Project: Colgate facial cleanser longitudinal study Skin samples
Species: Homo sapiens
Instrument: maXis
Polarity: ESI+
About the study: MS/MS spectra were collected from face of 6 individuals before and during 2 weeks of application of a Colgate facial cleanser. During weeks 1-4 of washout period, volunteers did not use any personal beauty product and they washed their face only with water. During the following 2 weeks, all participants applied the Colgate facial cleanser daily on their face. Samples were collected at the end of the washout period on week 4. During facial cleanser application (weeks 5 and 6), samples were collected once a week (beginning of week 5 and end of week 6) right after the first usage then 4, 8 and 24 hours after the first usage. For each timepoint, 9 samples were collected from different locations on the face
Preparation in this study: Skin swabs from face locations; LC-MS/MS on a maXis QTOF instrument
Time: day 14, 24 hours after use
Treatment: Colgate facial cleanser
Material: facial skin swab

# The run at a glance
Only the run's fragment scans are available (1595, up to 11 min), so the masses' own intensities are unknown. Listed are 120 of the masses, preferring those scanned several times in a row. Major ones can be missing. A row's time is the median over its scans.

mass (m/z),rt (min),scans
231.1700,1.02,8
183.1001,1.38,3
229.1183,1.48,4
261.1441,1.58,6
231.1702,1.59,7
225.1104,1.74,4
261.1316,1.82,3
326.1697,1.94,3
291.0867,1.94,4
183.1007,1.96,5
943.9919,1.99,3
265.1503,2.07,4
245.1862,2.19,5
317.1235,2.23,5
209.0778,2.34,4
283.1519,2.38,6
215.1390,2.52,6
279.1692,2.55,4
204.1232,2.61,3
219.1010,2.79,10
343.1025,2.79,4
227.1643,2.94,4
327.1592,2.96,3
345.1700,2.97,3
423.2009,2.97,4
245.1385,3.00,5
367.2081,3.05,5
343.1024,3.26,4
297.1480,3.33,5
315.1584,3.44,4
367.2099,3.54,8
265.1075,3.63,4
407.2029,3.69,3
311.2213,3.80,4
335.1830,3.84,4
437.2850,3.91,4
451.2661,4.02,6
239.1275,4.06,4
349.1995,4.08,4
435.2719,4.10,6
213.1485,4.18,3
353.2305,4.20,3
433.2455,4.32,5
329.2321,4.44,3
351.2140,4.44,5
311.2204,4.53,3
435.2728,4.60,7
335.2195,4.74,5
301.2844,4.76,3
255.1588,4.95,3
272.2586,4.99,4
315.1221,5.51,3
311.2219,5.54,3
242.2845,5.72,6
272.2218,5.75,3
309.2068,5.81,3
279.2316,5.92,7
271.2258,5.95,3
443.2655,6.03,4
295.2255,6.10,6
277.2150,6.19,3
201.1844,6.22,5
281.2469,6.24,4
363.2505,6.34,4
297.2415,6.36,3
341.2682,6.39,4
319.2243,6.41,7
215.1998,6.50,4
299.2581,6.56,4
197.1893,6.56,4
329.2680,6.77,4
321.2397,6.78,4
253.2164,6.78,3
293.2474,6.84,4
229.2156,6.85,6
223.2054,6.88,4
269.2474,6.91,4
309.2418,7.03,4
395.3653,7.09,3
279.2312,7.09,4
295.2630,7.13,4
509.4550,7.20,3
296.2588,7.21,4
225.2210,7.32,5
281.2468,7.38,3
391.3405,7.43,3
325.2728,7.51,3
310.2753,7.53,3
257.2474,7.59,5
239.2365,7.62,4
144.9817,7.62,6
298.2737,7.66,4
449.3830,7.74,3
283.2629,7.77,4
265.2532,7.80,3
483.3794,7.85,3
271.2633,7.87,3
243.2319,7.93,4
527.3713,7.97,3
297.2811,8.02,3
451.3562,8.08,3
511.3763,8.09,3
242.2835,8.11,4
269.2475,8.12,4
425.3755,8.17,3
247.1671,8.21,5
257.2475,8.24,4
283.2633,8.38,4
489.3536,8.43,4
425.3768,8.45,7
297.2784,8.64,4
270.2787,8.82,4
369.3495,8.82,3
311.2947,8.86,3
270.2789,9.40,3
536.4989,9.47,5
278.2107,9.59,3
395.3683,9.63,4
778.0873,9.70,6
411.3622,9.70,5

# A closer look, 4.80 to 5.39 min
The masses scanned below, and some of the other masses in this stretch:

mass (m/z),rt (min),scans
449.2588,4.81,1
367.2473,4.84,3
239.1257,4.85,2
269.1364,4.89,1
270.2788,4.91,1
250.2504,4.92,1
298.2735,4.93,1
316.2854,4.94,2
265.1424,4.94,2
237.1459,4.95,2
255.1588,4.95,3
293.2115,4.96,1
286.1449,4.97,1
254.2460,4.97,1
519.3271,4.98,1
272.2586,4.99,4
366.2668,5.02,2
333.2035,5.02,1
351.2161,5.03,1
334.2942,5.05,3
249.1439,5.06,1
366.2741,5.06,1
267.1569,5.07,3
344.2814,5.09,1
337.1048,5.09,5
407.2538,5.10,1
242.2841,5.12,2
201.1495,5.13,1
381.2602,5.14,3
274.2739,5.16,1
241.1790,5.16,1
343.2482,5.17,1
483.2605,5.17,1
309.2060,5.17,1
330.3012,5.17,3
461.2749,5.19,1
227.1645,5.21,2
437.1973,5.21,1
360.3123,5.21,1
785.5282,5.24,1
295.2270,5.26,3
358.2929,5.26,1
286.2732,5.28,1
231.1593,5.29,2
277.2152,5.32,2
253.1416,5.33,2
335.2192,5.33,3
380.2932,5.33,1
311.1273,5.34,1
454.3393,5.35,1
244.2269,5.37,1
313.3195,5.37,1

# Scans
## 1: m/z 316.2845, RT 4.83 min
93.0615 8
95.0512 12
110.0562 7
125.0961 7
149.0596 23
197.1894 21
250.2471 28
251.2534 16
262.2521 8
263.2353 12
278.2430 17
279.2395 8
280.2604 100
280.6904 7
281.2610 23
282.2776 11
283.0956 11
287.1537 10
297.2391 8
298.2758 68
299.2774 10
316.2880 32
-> C18H38NO3+; most likely C18H37NO3 as [M+H]+. No structure assigned.

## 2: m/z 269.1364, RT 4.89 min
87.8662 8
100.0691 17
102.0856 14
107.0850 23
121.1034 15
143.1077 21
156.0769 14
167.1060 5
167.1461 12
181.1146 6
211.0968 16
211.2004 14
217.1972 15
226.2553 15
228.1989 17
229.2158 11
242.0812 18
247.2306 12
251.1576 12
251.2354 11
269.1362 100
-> Mass differences fit C6H10O5 to 107.0850. Low-mass fragments fit 143.1077 C8H15O2+, 107.0850 C8H11+. No formula scored well. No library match.

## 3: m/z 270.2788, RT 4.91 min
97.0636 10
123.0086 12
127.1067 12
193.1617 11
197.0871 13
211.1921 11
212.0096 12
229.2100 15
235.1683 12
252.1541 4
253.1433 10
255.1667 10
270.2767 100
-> Best ion formula, uncertain: C17H36NO+. A better scan would help confirm this.

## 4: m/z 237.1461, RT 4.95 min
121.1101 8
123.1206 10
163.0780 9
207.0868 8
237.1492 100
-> Best ion formula, uncertain: C14H21O3+. A better scan would help confirm this.

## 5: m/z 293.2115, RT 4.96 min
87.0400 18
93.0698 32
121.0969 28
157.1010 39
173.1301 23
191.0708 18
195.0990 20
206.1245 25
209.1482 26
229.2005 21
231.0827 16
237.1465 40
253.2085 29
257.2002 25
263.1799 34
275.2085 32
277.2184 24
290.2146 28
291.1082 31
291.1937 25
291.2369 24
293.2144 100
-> Low-mass fragments fit 93.0698 C7H9+. No formula scored well. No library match.

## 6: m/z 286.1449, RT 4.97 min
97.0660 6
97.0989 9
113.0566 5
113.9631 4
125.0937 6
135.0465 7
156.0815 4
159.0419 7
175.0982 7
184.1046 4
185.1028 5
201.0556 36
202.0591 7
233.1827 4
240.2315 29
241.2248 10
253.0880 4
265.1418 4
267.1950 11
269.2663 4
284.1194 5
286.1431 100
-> The ion is C17H20NO3+. A better scan would help confirm this.

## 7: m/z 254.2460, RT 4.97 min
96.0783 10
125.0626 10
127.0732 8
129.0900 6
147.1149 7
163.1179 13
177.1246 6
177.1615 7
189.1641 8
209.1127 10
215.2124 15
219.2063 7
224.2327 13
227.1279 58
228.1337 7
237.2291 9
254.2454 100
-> The ion is C16H32NO+. A better scan would help confirm this.

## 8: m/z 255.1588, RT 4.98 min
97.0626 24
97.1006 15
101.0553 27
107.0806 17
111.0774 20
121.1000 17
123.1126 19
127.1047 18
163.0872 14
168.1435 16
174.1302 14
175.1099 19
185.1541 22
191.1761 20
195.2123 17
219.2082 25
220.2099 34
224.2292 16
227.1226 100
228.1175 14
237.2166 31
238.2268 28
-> Best ion formula, uncertain: C14H23O4+. A better scan would help confirm this.

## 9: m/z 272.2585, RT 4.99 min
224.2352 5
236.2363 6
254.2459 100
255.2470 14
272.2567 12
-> Tentatively the lipid SPB 16:1;O2 (C16H33NO2, [M+H]+). Confidence 0.50.
Peak assignments: m/z 224.2352 C15H30N+ (loss of CH4O2); m/z 236.2363 C16H30N+ (loss of 2 H2O); m/z 254.2459 C16H32NO+ (loss of H2O); m/z 272.2567 precursor

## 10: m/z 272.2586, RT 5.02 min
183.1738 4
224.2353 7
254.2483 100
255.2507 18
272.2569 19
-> C16H34NO2+; most likely C16H33NO2 as [M+H]+. No structure assigned. Confidence 0.98.
Peak assignments: m/z 183.1738 C12H23O+ (loss of C4H11NO); m/z 224.2353 C15H30N+ (loss of CH4O2); m/z 254.2483 C16H32NO+ (loss of H2O); m/z 272.2569 precursor

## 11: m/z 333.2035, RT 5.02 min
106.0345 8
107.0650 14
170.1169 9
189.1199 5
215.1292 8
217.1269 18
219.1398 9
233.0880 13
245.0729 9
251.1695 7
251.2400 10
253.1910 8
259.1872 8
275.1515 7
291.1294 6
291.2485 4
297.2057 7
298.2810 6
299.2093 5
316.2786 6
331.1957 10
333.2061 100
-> Best ion formula, uncertain: C18H30NaO4+. This ion alone may not settle the call.

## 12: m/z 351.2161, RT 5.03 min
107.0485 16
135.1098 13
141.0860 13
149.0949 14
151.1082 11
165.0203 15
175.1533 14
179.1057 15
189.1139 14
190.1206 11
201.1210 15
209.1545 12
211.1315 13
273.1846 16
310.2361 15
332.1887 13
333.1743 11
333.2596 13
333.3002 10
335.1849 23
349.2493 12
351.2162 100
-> C20H31O5+; most likely C20H30O5 as [M+H]+. No structure assigned.

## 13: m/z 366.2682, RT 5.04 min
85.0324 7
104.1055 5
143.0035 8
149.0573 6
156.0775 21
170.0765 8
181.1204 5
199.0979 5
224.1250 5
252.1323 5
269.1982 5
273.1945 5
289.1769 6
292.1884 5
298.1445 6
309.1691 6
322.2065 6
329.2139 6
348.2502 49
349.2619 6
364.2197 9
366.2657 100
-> Low-mass fragments fit 104.1055 C5H14NO+. No formula scored well. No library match.

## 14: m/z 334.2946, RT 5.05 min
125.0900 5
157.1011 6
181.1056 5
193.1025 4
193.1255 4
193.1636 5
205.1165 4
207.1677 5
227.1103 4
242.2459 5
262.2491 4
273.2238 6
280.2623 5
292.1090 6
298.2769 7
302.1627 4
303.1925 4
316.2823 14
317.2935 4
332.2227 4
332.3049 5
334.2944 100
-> Best ion formula, uncertain: C18H40NO4+.

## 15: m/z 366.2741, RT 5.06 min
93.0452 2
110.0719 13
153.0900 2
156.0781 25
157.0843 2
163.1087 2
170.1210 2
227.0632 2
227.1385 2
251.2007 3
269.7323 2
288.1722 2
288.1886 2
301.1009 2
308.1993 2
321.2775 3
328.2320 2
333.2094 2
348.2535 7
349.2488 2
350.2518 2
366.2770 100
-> C20H36N3O3+; most likely C20H35N3O3 as [M+H]+. No structure assigned. Confidence 0.84.
Ranked candidates for C20H35N3O3 [M+H]+: C14:0 N-Acyl Histidine, CCCCCCCCCCCCCC(=O)NC(Cc1cnc[nH]1)C(=O)O: 21%; His-C14:0, CCCCCCCCCCCCCC(=O)NC(Cc1ncc[nH]1)C(=O)O: 13%; other: 66%
Peak assignments: m/z 93.0452 C5H5N2+; m/z 110.0719 C5H8N3+; m/z 153.0900 C9H13O2+; m/z 163.1087 C6H15N2O3+; m/z 227.1385 C11H19N2O3+; m/z 251.2007 C16H27O2+; m/z 349.2488 C20H33N2O3+ (loss of NH3); m/z 366.2770 precursor

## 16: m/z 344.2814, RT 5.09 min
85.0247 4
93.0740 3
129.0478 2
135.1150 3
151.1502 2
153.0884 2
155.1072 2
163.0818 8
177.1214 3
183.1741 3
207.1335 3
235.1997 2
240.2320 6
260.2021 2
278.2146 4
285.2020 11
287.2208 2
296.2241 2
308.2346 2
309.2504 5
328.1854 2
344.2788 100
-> Best ion formula, uncertain: C19H38NO4+. A better scan would help confirm this.

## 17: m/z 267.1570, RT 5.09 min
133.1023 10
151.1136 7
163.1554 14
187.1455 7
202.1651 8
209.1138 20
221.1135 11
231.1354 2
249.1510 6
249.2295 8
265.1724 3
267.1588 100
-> Best ion formula, uncertain: C15H23O4+. A better scan would help confirm this.

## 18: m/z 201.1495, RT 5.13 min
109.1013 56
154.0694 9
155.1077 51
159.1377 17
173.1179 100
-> C11H21O3+; most likely C11H20O3 as [M+H]+. No structure assigned. Confidence 0.98.
Peak assignments: m/z 109.1013 C8H13+ (loss of C3H8O3); m/z 155.1077 C9H15O2+ (loss of C2H6O); m/z 159.1377 C9H19O2+ (loss of C2H2O); m/z 173.1179 C9H17O3+ (loss of C2H4)

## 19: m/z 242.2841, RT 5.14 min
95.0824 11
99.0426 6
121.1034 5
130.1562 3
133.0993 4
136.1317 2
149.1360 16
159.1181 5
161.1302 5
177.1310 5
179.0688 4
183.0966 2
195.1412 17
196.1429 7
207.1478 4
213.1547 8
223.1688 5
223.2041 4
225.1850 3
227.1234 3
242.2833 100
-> Best ion formula, uncertain: C16H36N+. A better scan would help confirm this.

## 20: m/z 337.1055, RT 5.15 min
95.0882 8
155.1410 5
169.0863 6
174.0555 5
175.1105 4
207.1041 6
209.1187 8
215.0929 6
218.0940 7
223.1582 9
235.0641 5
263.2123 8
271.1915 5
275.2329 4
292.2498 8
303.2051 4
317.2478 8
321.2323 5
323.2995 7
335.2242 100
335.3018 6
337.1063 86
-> Best ion formula, uncertain: C18H18NaO5+. This ion alone may not settle the call.

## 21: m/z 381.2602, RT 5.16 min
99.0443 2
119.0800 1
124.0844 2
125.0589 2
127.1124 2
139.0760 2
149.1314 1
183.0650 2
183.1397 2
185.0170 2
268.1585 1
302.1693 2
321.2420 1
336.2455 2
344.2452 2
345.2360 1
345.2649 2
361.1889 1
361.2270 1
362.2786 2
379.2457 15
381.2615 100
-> Best ion formula, uncertain: C22H37O5+. A better scan would help confirm this.

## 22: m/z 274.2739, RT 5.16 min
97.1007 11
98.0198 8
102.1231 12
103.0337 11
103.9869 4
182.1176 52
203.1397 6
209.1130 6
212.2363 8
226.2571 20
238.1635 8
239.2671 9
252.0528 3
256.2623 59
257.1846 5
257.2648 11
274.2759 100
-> Best ion formula, uncertain: C16H36NO2+.

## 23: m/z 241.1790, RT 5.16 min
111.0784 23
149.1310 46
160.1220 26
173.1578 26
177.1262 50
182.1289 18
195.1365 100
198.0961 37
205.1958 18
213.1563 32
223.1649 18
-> Best ion formula, uncertain: C14H25O3+. Confidence 0.83.
Ranked candidates for C14H24O3 [M+H]+: CCOCC1CC(=O)C(CC(C)CC)=C(O)C1: 11%; ethyl 6-tert-butyl-1-oxaspiro[2.5]octane-2-carboxylate, CCOC(=O)C1OC12CCC(C(C)(C)C)CC2: 6%; CCOC1CCC2(O)C(C)C3CCC(O3)C12C: 5%; other: 78%
Peak assignments: m/z 149.1310 C11H17+ (loss of C3H8O3); m/z 177.1262 C12H17O+; m/z 195.1365 C12H19O2+ (loss of C2H6O)

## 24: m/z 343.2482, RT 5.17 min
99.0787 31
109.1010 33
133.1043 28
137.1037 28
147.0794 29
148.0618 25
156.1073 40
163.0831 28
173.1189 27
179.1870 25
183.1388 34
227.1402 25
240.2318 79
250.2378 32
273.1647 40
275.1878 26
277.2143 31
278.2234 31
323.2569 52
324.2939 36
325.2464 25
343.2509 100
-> Mass differences fit C5H8 to 275.1878. Low-mass fragments fit 109.1010 C8H13+. No formula scored well. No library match.

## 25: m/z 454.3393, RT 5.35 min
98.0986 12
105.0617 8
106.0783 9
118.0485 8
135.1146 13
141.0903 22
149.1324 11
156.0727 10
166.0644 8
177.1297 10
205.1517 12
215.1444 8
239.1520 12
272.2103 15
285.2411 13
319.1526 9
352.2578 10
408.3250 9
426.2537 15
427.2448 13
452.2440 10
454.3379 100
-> Low-mass fragments fit 149.1324 C11H17+, 118.0485 C4H8NO3+. No formula scored well. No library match.

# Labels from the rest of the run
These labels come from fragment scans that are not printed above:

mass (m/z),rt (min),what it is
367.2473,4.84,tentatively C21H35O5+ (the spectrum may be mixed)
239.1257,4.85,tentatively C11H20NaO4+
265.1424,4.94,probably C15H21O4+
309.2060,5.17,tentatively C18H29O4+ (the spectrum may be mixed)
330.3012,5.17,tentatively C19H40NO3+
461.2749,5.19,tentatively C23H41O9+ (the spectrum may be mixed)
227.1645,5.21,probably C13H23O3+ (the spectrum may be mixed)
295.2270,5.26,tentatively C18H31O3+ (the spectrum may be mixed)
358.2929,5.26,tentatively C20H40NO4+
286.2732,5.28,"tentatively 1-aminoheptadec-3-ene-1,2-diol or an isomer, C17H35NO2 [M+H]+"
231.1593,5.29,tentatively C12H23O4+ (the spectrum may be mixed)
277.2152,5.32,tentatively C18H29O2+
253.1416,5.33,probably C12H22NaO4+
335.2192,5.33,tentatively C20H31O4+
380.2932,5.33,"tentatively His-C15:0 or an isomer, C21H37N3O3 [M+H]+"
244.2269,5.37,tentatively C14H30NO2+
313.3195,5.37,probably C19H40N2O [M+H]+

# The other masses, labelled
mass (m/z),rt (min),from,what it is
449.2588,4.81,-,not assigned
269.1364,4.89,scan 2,not assigned
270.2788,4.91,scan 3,tentatively C17H36NO+
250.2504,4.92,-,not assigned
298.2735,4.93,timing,probably [M+H-H2O]+ of the molecule that gives 316.2854 (C18H37NO3)
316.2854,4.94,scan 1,probably C18H37NO3 [M+H]+
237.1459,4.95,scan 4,tentatively C14H21O3+
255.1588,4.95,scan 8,tentatively C14H23O4+
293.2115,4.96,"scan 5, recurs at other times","not assigned (perhaps background, or a peak's tail)"
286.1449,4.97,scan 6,probably C17H20NO3+
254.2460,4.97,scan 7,probably C16H32NO+
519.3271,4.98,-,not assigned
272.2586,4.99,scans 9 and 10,"tentatively SPB 16:1;O2, C16H33NO2 [M+H]+"
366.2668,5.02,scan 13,not assigned
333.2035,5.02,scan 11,tentatively C18H30NaO4+
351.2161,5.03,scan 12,probably C20H30O5 [M+H]+
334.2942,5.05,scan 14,tentatively C18H40NO4+
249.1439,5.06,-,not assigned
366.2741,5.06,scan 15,probably C20H35N3O3 [M+H]+
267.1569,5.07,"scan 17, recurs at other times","tentatively C15H23O4+ (perhaps background, or a peak's tail)"
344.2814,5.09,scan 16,tentatively C19H38NO4+
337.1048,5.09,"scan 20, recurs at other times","tentatively C18H18NaO5+ (perhaps background, or a peak's tail)"
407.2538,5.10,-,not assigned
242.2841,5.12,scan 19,tentatively C16H36N+
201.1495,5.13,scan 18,probably C11H20O3 [M+H]+
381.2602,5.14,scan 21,tentatively C22H37O5+
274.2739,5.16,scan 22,tentatively C16H36NO2+
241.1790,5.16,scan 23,tentatively C14H25O3+
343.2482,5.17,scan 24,not assigned
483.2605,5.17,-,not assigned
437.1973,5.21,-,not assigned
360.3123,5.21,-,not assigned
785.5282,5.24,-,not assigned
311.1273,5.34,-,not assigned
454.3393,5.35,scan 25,not assigned

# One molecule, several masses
- At 4.94 min, 2 masses probably come from one molecule, C18H37NO3: 316.2854 [M+H]+ and 298.2735 [M+H-H2O]+.